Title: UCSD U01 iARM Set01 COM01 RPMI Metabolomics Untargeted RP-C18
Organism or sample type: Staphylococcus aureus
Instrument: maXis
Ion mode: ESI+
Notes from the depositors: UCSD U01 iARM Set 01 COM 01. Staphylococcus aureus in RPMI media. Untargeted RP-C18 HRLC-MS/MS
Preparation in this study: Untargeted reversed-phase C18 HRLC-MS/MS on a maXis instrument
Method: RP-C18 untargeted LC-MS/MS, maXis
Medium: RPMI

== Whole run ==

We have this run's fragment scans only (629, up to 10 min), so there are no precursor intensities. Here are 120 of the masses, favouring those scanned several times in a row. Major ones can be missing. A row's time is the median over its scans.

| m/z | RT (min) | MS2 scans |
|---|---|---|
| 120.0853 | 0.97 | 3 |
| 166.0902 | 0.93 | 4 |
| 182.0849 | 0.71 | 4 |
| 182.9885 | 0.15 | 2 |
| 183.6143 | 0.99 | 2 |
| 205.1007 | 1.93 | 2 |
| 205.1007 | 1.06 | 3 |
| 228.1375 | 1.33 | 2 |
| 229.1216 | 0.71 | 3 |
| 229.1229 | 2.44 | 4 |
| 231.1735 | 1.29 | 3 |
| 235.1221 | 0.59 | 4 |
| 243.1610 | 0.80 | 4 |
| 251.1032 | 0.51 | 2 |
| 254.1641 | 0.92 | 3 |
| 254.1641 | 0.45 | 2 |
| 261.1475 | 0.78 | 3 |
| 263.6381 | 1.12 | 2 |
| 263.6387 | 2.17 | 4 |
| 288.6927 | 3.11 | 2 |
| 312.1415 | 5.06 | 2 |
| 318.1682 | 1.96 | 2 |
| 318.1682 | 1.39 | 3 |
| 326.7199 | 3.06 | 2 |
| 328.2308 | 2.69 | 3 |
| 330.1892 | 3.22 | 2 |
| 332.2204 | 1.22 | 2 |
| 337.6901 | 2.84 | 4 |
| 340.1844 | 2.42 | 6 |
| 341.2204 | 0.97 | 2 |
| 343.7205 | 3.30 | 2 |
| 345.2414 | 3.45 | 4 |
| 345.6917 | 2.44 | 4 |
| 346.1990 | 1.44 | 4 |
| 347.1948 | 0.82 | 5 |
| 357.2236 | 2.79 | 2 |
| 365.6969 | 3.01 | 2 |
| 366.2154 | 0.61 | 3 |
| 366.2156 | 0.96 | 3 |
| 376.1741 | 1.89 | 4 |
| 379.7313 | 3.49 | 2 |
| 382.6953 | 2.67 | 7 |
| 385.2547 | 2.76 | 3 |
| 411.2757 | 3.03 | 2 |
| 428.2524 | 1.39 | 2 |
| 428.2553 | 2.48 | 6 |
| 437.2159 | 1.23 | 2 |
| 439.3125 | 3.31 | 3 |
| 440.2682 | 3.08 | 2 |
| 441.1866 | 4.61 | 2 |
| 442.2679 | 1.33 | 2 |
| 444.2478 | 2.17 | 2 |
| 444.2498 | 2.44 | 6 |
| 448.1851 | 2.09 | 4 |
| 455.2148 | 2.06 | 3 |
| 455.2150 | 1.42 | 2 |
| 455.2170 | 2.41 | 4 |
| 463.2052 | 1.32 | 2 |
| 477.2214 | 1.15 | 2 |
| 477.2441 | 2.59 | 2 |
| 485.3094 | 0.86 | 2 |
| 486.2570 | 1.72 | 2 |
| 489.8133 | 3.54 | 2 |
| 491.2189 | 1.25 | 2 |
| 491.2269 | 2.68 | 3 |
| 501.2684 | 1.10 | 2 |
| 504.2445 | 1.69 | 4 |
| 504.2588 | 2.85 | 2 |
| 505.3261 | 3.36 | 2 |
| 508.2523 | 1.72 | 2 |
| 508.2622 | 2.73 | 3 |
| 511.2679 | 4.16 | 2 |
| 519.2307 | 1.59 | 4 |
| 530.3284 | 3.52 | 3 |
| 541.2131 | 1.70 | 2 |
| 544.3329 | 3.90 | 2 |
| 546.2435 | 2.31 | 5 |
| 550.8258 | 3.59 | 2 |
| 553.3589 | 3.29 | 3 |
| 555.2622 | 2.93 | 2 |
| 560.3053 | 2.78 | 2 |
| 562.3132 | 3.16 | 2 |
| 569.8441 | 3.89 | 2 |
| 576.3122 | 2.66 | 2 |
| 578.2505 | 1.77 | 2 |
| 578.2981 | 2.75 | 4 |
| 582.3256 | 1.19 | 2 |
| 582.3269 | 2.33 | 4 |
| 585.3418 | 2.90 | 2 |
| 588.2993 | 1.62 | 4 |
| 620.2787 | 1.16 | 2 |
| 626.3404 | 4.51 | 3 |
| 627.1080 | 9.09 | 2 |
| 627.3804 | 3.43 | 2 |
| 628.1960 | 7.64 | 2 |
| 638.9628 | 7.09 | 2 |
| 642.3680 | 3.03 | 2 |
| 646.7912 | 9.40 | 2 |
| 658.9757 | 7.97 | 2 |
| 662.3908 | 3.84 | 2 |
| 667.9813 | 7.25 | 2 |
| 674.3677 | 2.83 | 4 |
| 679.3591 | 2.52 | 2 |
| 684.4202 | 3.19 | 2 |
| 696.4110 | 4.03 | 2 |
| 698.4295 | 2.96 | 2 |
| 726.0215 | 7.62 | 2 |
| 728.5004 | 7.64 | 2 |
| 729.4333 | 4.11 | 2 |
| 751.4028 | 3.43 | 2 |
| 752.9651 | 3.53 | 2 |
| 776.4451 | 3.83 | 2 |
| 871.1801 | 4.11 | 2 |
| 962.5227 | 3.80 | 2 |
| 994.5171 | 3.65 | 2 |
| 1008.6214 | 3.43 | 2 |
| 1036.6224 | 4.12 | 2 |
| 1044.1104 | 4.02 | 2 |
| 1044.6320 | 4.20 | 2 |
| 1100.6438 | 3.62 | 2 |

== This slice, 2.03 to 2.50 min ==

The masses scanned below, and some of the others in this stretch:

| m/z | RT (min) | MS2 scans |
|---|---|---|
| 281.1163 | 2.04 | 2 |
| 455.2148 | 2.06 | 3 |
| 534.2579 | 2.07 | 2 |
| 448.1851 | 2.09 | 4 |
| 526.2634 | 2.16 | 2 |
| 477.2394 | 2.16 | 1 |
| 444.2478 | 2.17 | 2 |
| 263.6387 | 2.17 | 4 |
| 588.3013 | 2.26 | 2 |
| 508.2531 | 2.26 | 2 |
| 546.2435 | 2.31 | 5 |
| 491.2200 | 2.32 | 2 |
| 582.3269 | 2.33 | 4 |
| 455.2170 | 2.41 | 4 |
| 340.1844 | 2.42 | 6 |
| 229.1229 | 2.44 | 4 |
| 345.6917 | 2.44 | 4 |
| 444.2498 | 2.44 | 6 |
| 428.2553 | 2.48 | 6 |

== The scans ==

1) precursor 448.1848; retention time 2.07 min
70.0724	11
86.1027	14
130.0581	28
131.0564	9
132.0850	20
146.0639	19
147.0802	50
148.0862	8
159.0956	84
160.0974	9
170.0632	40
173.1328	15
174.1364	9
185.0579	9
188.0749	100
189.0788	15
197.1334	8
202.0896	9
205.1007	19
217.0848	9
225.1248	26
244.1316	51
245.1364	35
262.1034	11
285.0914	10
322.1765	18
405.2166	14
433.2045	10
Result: Ion C20H26N5O7+, likely [M+H]+ of C20H25N5O7; structure open.

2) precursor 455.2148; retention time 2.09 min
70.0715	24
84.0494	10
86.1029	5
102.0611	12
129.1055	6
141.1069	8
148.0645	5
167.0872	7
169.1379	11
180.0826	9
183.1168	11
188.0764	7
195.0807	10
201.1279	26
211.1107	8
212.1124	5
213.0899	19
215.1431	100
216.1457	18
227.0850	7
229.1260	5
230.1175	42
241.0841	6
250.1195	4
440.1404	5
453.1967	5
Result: Best ion formula, uncertain: C20H31N4O8+. The call may need more than this one scan.
Peaks: 250.1195 = C12H16N3O3+; 230.1175 = C14H16NO2+; 227.0850 = C18H11+; 215.1431 = C15H19O+; 212.1124 = C7H18NO6+; 201.1279 = C14H17O+; 195.0807 = C14H11O+; 183.1168 = C14H15+; 180.0826 = C13H10N+; 167.0872 = C13H11+

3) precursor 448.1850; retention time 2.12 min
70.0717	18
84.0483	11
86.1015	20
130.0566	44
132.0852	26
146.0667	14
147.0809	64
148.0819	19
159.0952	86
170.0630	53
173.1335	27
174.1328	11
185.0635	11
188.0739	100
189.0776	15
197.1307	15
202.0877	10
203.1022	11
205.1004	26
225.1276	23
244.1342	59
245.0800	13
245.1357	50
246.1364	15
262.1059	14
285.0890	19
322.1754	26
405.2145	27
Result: Best ion formula, uncertain: C20H26N5O7+.
Peaks: 285.0890 = C15H13N2O4+; 244.1342 = C15H18NO2+; 225.1276 = C16H17O+; 205.1004 = C16H13+; 203.1022 = C8H15N2O4+; 202.0877 = C12H12NO2+; 173.1335 = C13H17+; 147.0809 = C10H11O+

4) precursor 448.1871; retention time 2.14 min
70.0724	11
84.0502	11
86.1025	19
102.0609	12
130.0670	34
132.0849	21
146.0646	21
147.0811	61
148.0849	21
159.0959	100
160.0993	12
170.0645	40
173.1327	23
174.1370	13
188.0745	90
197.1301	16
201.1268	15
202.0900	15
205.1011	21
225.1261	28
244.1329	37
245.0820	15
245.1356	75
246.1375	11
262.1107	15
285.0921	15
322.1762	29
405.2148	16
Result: Best ion formula, uncertain: C20H26N5O7+.
Peaks: 322.1762 = C16H24N3O4+; 244.1329 = C15H18NO2+; 205.1011 = C16H13+; 201.1268 = C14H17O+; 197.1301 = C10H17N2O2+; 173.1327 = C13H17+; 147.0811 = C10H11O+; 130.0670 = C9H8N+

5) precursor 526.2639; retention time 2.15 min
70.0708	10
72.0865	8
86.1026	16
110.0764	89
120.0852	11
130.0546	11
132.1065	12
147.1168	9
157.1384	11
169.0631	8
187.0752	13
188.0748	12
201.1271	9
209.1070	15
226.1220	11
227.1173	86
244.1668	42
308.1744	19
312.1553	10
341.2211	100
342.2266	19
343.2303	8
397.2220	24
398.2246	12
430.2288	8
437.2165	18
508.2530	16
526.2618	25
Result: Best ion formula, uncertain: C22H36N7O8+. The call may need more than this one scan.
Peaks: 526.2618 = precursor; 508.2530 = C22H34N7O7+ (H2O lost); 437.2165 = C19H29N6O6+ (C3H7NO2 lost); 430.2288 = C18H32N5O7+ (C4H4N2O lost); 398.2246 = C14H32N5O8+; 312.1553 = C14H22N3O5+; 244.1668 = C11H22N3O3+; 227.1173 = C14H15N2O+; 226.1220 = C15H16NO+; 209.1070 = C14H13N2+; 201.1271 = C14H17O+; 187.0752 = C12H11O2+; 147.1168 = C11H15+

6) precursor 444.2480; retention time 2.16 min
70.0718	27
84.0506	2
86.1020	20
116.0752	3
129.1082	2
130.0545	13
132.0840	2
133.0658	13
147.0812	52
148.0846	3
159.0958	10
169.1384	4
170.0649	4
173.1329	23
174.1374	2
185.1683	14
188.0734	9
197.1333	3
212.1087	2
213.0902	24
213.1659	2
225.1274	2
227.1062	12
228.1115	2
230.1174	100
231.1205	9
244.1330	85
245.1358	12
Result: Ion C19H34N5O7+, likely [M+H]+ of C19H33N5O7; structure open. A better scan would help confirm this.
Chance of each structure for C19H33N5O7 [M+H]+: CCC(C)C(NC(=O)C(N)CO)C(=O)N1CCCC1C(=O)NC(CCC(N)=O)C(=O)O (in silico): 0.10; CC(C)CC(NC(=O)C(N)CO)C(=O)N1CCCC1C(=O)NC(CCC(N)=O)C(=O)O (in silico): 0.05; not listed: 0.85
Peaks: 244.1330 = C15H18NO2+; 230.1174 = C14H16NO2+; 227.1062 = C15H15O2+; 213.0902 = C14H13O2+; 173.1329 = C13H17+; 147.0812 = C10H11O+; 133.0658 = C9H9O+

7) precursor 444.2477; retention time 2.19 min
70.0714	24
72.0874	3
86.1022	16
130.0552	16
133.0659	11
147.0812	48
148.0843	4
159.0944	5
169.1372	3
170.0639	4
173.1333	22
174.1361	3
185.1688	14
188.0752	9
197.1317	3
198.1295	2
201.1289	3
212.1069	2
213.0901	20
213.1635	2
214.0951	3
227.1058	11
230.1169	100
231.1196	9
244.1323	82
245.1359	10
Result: Ion C19H34N5O7+, likely [M+H]+ of C19H33N5O7; structure open. A better scan would help confirm this.
Chance of each structure for C19H33N5O7 [M+H]+: CCC(C)C(NC(=O)C(N)CO)C(=O)N1CCCC1C(=O)NC(CCC(N)=O)C(=O)O (in silico): 0.11; CC(C)CC(NC(=O)C(N)CO)C(=O)N1CCCC1C(=O)NC(CCC(N)=O)C(=O)O (in silico): 0.06; not listed: 0.83
Peaks: 244.1323 = C15H18NO2+; 230.1169 = C14H16NO2+; 227.1058 = C15H15O2+; 213.0901 = C14H13O2+; 173.1333 = C13H17+; 147.0812 = C10H11O+; 133.0659 = C9H9O+

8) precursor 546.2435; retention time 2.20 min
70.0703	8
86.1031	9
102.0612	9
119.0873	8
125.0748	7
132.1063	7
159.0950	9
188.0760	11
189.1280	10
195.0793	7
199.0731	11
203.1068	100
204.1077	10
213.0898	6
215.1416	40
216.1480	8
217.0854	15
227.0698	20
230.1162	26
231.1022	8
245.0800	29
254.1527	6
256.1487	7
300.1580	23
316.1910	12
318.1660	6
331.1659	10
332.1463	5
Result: Ion C22H36N5O11+, likely [M+H]+ of C22H35N5O11; structure open.
Chance of each structure for C22H35N5O11 [M+H]+: CC(C)C(NC(=O)C(CCC(=O)O)NC(=O)C(N)CC(=O)O)C(=O)N1CCCC1C(=O)NC(CO)C(=O)O (in silico): 0.13; CC(C)C(NC(=O)C(CC(=O)O)NC(=O)C(N)CCC(=O)O)C(=O)N1CCCC1C(=O)NC(CO)C(=O)O (in silico): 0.04; not listed: 0.83
Peaks: 331.1659 = C18H23N2O4+; 318.1660 = C13H24N3O6+; 316.1910 = C19H26NO3+; 256.1487 = C8H22N3O6+; 231.1022 = C14H15O3+; 227.0698 = C14H11O3+; 217.0854 = C13H13O3+; 203.1068 = C13H15O2+; 199.0731 = C8H11N2O4+; 189.1280 = C13H17O+; 188.0760 = C5H10N5O3+; 119.0873 = C9H11+

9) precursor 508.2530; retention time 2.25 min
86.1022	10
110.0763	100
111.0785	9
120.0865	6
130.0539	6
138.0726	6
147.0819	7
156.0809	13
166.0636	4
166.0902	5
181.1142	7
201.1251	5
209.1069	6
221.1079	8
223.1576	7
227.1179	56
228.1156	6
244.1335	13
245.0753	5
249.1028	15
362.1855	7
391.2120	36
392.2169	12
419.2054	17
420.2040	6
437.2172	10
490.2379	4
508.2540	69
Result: Best ion formula, uncertain: C22H34N7O7+. This ion alone may not settle the call.
Peaks: 508.2540 = precursor; 437.2172 = C19H29N6O6+ (C3H5NO lost); 420.2040 = C18H26N7O5+ (C4H8O2 lost); 419.2054 = C19H27N6O5+ (C3H7NO2 lost); 249.1028 = C16H13N2O+; 227.1179 = C14H15N2O+; 221.1079 = C15H13N2+; 209.1069 = C14H13N2+; 201.1251 = C9H17N2O3+; 156.0809 = C11H10N+; 147.0819 = C10H11O+

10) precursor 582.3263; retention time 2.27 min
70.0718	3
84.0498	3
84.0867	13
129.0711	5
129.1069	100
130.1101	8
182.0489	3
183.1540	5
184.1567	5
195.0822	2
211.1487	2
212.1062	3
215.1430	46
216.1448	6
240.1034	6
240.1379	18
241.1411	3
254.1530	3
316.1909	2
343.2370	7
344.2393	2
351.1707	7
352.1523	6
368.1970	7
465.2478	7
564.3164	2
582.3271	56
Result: Ion C26H44N7O8+, likely [M+H]+ of C26H43N7O8; structure open.

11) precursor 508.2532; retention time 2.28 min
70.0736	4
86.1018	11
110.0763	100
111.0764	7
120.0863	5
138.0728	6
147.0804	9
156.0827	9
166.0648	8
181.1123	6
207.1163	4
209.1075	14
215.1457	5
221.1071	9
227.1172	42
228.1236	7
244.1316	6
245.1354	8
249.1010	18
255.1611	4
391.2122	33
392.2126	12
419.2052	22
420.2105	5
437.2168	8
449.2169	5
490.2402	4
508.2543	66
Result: Best ion formula, uncertain: C22H34N7O7+. This ion alone may not settle the call.
Peaks: 508.2543 = precursor; 490.2402 = C22H32N7O6+ (H2O lost); 449.2169 = C20H29N6O6+ (C2H5NO lost); 437.2168 = C19H29N6O6+ (C3H5NO lost); 419.2052 = C19H27N6O5+ (C3H7NO2 lost); 227.1172 = C14H15N2O+; 221.1071 = C15H13N2+; 209.1075 = C14H13N2+; 166.0648 = C12H8N+; 147.0804 = C10H11O+

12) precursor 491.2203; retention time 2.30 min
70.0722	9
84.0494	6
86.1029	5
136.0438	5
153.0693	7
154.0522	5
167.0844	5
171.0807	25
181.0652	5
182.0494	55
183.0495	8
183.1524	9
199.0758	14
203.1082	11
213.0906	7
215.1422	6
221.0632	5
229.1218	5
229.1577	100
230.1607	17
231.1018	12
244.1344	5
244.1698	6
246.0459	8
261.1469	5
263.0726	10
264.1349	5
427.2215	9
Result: Ion C20H35N4O8S+, likely [M+H]+ of C20H34N4O8S; structure open. A better scan would help confirm this.
Peaks: 264.1349 = C13H18N3O3+; 244.1698 = C16H22NO+; 231.1018 = C14H15O3+; 229.1577 = C16H21O+; 229.1218 = C15H17O2+; 221.0632 = C12H13O2S+; 215.1422 = C15H19O+; 182.0494 = C5H12NO4S+; 171.0807 = C12H11O+; 136.0438 = C4H10NO2S+

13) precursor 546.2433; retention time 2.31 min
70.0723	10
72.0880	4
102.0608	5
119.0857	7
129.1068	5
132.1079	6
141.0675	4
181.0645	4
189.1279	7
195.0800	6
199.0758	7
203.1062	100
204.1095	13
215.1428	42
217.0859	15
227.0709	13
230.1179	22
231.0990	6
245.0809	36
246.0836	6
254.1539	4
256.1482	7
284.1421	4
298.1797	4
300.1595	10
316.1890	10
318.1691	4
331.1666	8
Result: Ion C22H36N5O11+, likely [M+H]+ of C22H35N5O11; structure open.
Chance of each structure for C22H35N5O11 [M+H]+: CC(C)C(NC(=O)C(CCC(=O)O)NC(=O)C(N)CC(=O)O)C(=O)N1CCCC1C(=O)NC(CO)C(=O)O (in silico): 0.13; CC(C)C(NC(=O)C(CC(=O)O)NC(=O)C(N)CCC(=O)O)C(=O)N1CCCC1C(=O)NC(CO)C(=O)O (in silico): 0.04; not listed: 0.83
Peaks: 331.1666 = C18H23N2O4+; 300.1595 = C18H22NO3+; 256.1482 = C8H22N3O6+; 231.0990 = C9H15N2O5+; 230.1179 = C14H16NO2+; 227.0709 = C14H11O3+; 217.0859 = C13H13O3+; 215.1428 = C15H19O+; 203.1062 = C13H15O2+; 199.0758 = C13H11O2+; 195.0800 = C14H11O+; 189.1279 = C13H17O+; 141.0675 = C6H9N2O2+; 119.0857 = C9H11+

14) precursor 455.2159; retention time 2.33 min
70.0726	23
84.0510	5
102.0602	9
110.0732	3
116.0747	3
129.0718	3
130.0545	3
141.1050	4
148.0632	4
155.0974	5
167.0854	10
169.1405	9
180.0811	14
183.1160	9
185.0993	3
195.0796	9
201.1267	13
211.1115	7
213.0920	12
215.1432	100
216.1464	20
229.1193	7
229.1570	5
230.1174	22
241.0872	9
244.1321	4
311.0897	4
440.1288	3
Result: Best ion formula, uncertain: C20H31N4O8+. The call may need more than this one scan.
Peaks: 241.0872 = C15H13O3+; 230.1174 = C14H16NO2+; 229.1193 = C10H17N2O4+; 215.1432 = C15H19O+; 213.0920 = C14H13O2+; 211.1115 = C15H15O+; 201.1267 = C14H17O+; 195.0796 = C14H11O+; 183.1160 = C14H15+; 180.0811 = C13H10N+; 167.0854 = C13H11+

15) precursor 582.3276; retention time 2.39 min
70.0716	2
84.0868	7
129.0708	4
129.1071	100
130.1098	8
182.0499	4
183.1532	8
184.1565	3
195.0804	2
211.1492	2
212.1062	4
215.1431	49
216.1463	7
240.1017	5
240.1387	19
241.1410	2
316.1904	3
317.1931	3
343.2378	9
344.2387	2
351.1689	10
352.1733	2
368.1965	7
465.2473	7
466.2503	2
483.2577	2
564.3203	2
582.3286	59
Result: Ion C26H44N7O8+, likely [M+H]+ of C26H43N7O8; structure open.

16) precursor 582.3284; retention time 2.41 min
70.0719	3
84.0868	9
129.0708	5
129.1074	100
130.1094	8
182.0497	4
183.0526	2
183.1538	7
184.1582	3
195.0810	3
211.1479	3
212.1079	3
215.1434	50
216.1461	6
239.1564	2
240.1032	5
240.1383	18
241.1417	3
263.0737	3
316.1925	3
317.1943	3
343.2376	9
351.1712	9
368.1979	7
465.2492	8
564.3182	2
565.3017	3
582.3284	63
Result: Ion C26H44N7O8+, likely [M+H]+ of C26H43N7O8; structure open.

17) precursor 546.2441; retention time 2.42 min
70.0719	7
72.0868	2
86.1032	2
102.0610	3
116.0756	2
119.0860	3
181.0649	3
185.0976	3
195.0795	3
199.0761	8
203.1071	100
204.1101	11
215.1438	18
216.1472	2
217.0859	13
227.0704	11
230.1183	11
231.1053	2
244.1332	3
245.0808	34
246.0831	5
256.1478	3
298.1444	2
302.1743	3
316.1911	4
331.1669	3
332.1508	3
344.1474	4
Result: Ion C22H36N5O11+, likely [M+H]+ of C22H35N5O11; structure open.
Chance of each structure for C22H35N5O11 [M+H]+: CC(C)C(NC(=O)C(CCC(=O)O)NC(=O)C(N)CC(=O)O)C(=O)N1CCCC1C(=O)NC(CO)C(=O)O (in silico): 0.13; CC(C)C(NC(=O)C(CC(=O)O)NC(=O)C(N)CCC(=O)O)C(=O)N1CCCC1C(=O)NC(CO)C(=O)O (in silico): 0.04; not listed: 0.83
Peaks: 316.1911 = C19H26NO3+; 230.1183 = C14H16NO2+; 227.0704 = C14H11O3+; 217.0859 = C13H13O3+; 215.1438 = C15H19O+; 203.1071 = C13H15O2+; 199.0761 = C13H11O2+

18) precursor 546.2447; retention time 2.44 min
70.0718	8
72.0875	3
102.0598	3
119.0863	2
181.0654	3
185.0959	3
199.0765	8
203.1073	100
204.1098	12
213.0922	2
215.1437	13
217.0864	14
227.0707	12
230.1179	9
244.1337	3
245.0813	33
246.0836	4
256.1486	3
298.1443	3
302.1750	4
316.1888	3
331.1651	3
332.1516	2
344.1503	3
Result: Ion C22H36N5O11+, likely [M+H]+ of C22H35N5O11; structure open.
Chance of each structure for C22H35N5O11 [M+H]+: CC(C)C(NC(=O)C(CCC(=O)O)NC(=O)C(N)CC(=O)O)C(=O)N1CCCC1C(=O)NC(CO)C(=O)O (in silico): 0.13; CC(C)C(NC(=O)C(CC(=O)O)NC(=O)C(N)CCC(=O)O)C(=O)N1CCCC1C(=O)NC(CO)C(=O)O (in silico): 0.04; not listed: 0.83
Peaks: 230.1179 = C14H16NO2+; 227.0707 = C14H11O3+; 217.0864 = C13H13O3+; 215.1437 = C15H19O+; 203.1073 = C13H15O2+; 199.0765 = C13H11O2+

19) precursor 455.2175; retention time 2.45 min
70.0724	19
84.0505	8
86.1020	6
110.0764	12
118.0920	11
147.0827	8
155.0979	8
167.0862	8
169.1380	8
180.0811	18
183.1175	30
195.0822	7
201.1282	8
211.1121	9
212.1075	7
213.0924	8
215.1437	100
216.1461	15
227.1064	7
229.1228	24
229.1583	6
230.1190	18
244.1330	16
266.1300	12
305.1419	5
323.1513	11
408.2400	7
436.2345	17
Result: Best ion formula, uncertain: C20H31N4O8+. The call may need more than this one scan.
Peaks: 244.1330 = C15H18NO2+; 230.1190 = C14H16NO2+; 229.1583 = C16H21O+; 229.1228 = C15H17O2+; 227.1064 = C15H15O2+; 215.1437 = C15H19O+; 213.0924 = C14H13O2+; 212.1075 = C14H14NO+; 211.1121 = C15H15O+; 201.1282 = C14H17O+; 195.0822 = C14H11O+; 183.1175 = C14H15+; 180.0811 = C13H10N+; 167.0862 = C13H11+

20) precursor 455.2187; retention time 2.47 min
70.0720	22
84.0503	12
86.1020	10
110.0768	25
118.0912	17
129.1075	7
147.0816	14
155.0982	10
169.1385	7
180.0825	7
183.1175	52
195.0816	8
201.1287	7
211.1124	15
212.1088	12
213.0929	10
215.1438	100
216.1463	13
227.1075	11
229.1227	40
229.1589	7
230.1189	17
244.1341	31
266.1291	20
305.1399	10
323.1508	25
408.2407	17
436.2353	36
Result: Best ion formula, uncertain: C20H31N4O8+. The call may need more than this one scan.
Peaks: 244.1341 = C15H18NO2+; 230.1189 = C14H16NO2+; 229.1589 = C16H21O+; 229.1227 = C15H17O2+; 227.1075 = C15H15O2+; 215.1438 = C15H19O+; 213.0929 = C14H13O2+; 212.1088 = C14H14NO+; 211.1124 = C15H15O+; 201.1287 = C14H17O+; 195.0816 = C14H11O+; 183.1175 = C14H15+; 180.0825 = C13H10N+; 147.0816 = C10H11O+

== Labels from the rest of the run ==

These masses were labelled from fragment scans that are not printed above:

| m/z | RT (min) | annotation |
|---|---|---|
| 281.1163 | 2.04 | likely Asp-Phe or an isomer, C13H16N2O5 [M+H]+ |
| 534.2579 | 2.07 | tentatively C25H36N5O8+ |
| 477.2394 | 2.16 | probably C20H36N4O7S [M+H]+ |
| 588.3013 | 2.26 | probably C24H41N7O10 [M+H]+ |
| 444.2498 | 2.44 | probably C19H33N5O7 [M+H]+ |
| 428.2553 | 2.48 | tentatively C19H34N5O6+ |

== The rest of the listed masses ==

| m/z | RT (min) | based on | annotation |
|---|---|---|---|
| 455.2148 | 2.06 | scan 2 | tentatively C20H31N4O8+ |
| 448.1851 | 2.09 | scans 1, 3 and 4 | probably C20H25N5O7 [M+H]+ |
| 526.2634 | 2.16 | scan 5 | tentatively C22H36N7O8+ |
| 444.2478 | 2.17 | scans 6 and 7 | probably C19H33N5O7 [M+H]+ |
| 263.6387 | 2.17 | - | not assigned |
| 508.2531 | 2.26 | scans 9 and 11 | tentatively C22H34N7O7+ |
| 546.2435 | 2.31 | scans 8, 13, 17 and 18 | probably C22H35N5O11 [M+H]+ |
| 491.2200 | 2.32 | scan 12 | probably C20H34N4O8S [M+H]+ |
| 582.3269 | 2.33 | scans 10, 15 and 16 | probably C26H43N7O8 [M+H]+ |
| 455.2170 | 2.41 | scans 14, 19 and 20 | tentatively C20H31N4O8+ |
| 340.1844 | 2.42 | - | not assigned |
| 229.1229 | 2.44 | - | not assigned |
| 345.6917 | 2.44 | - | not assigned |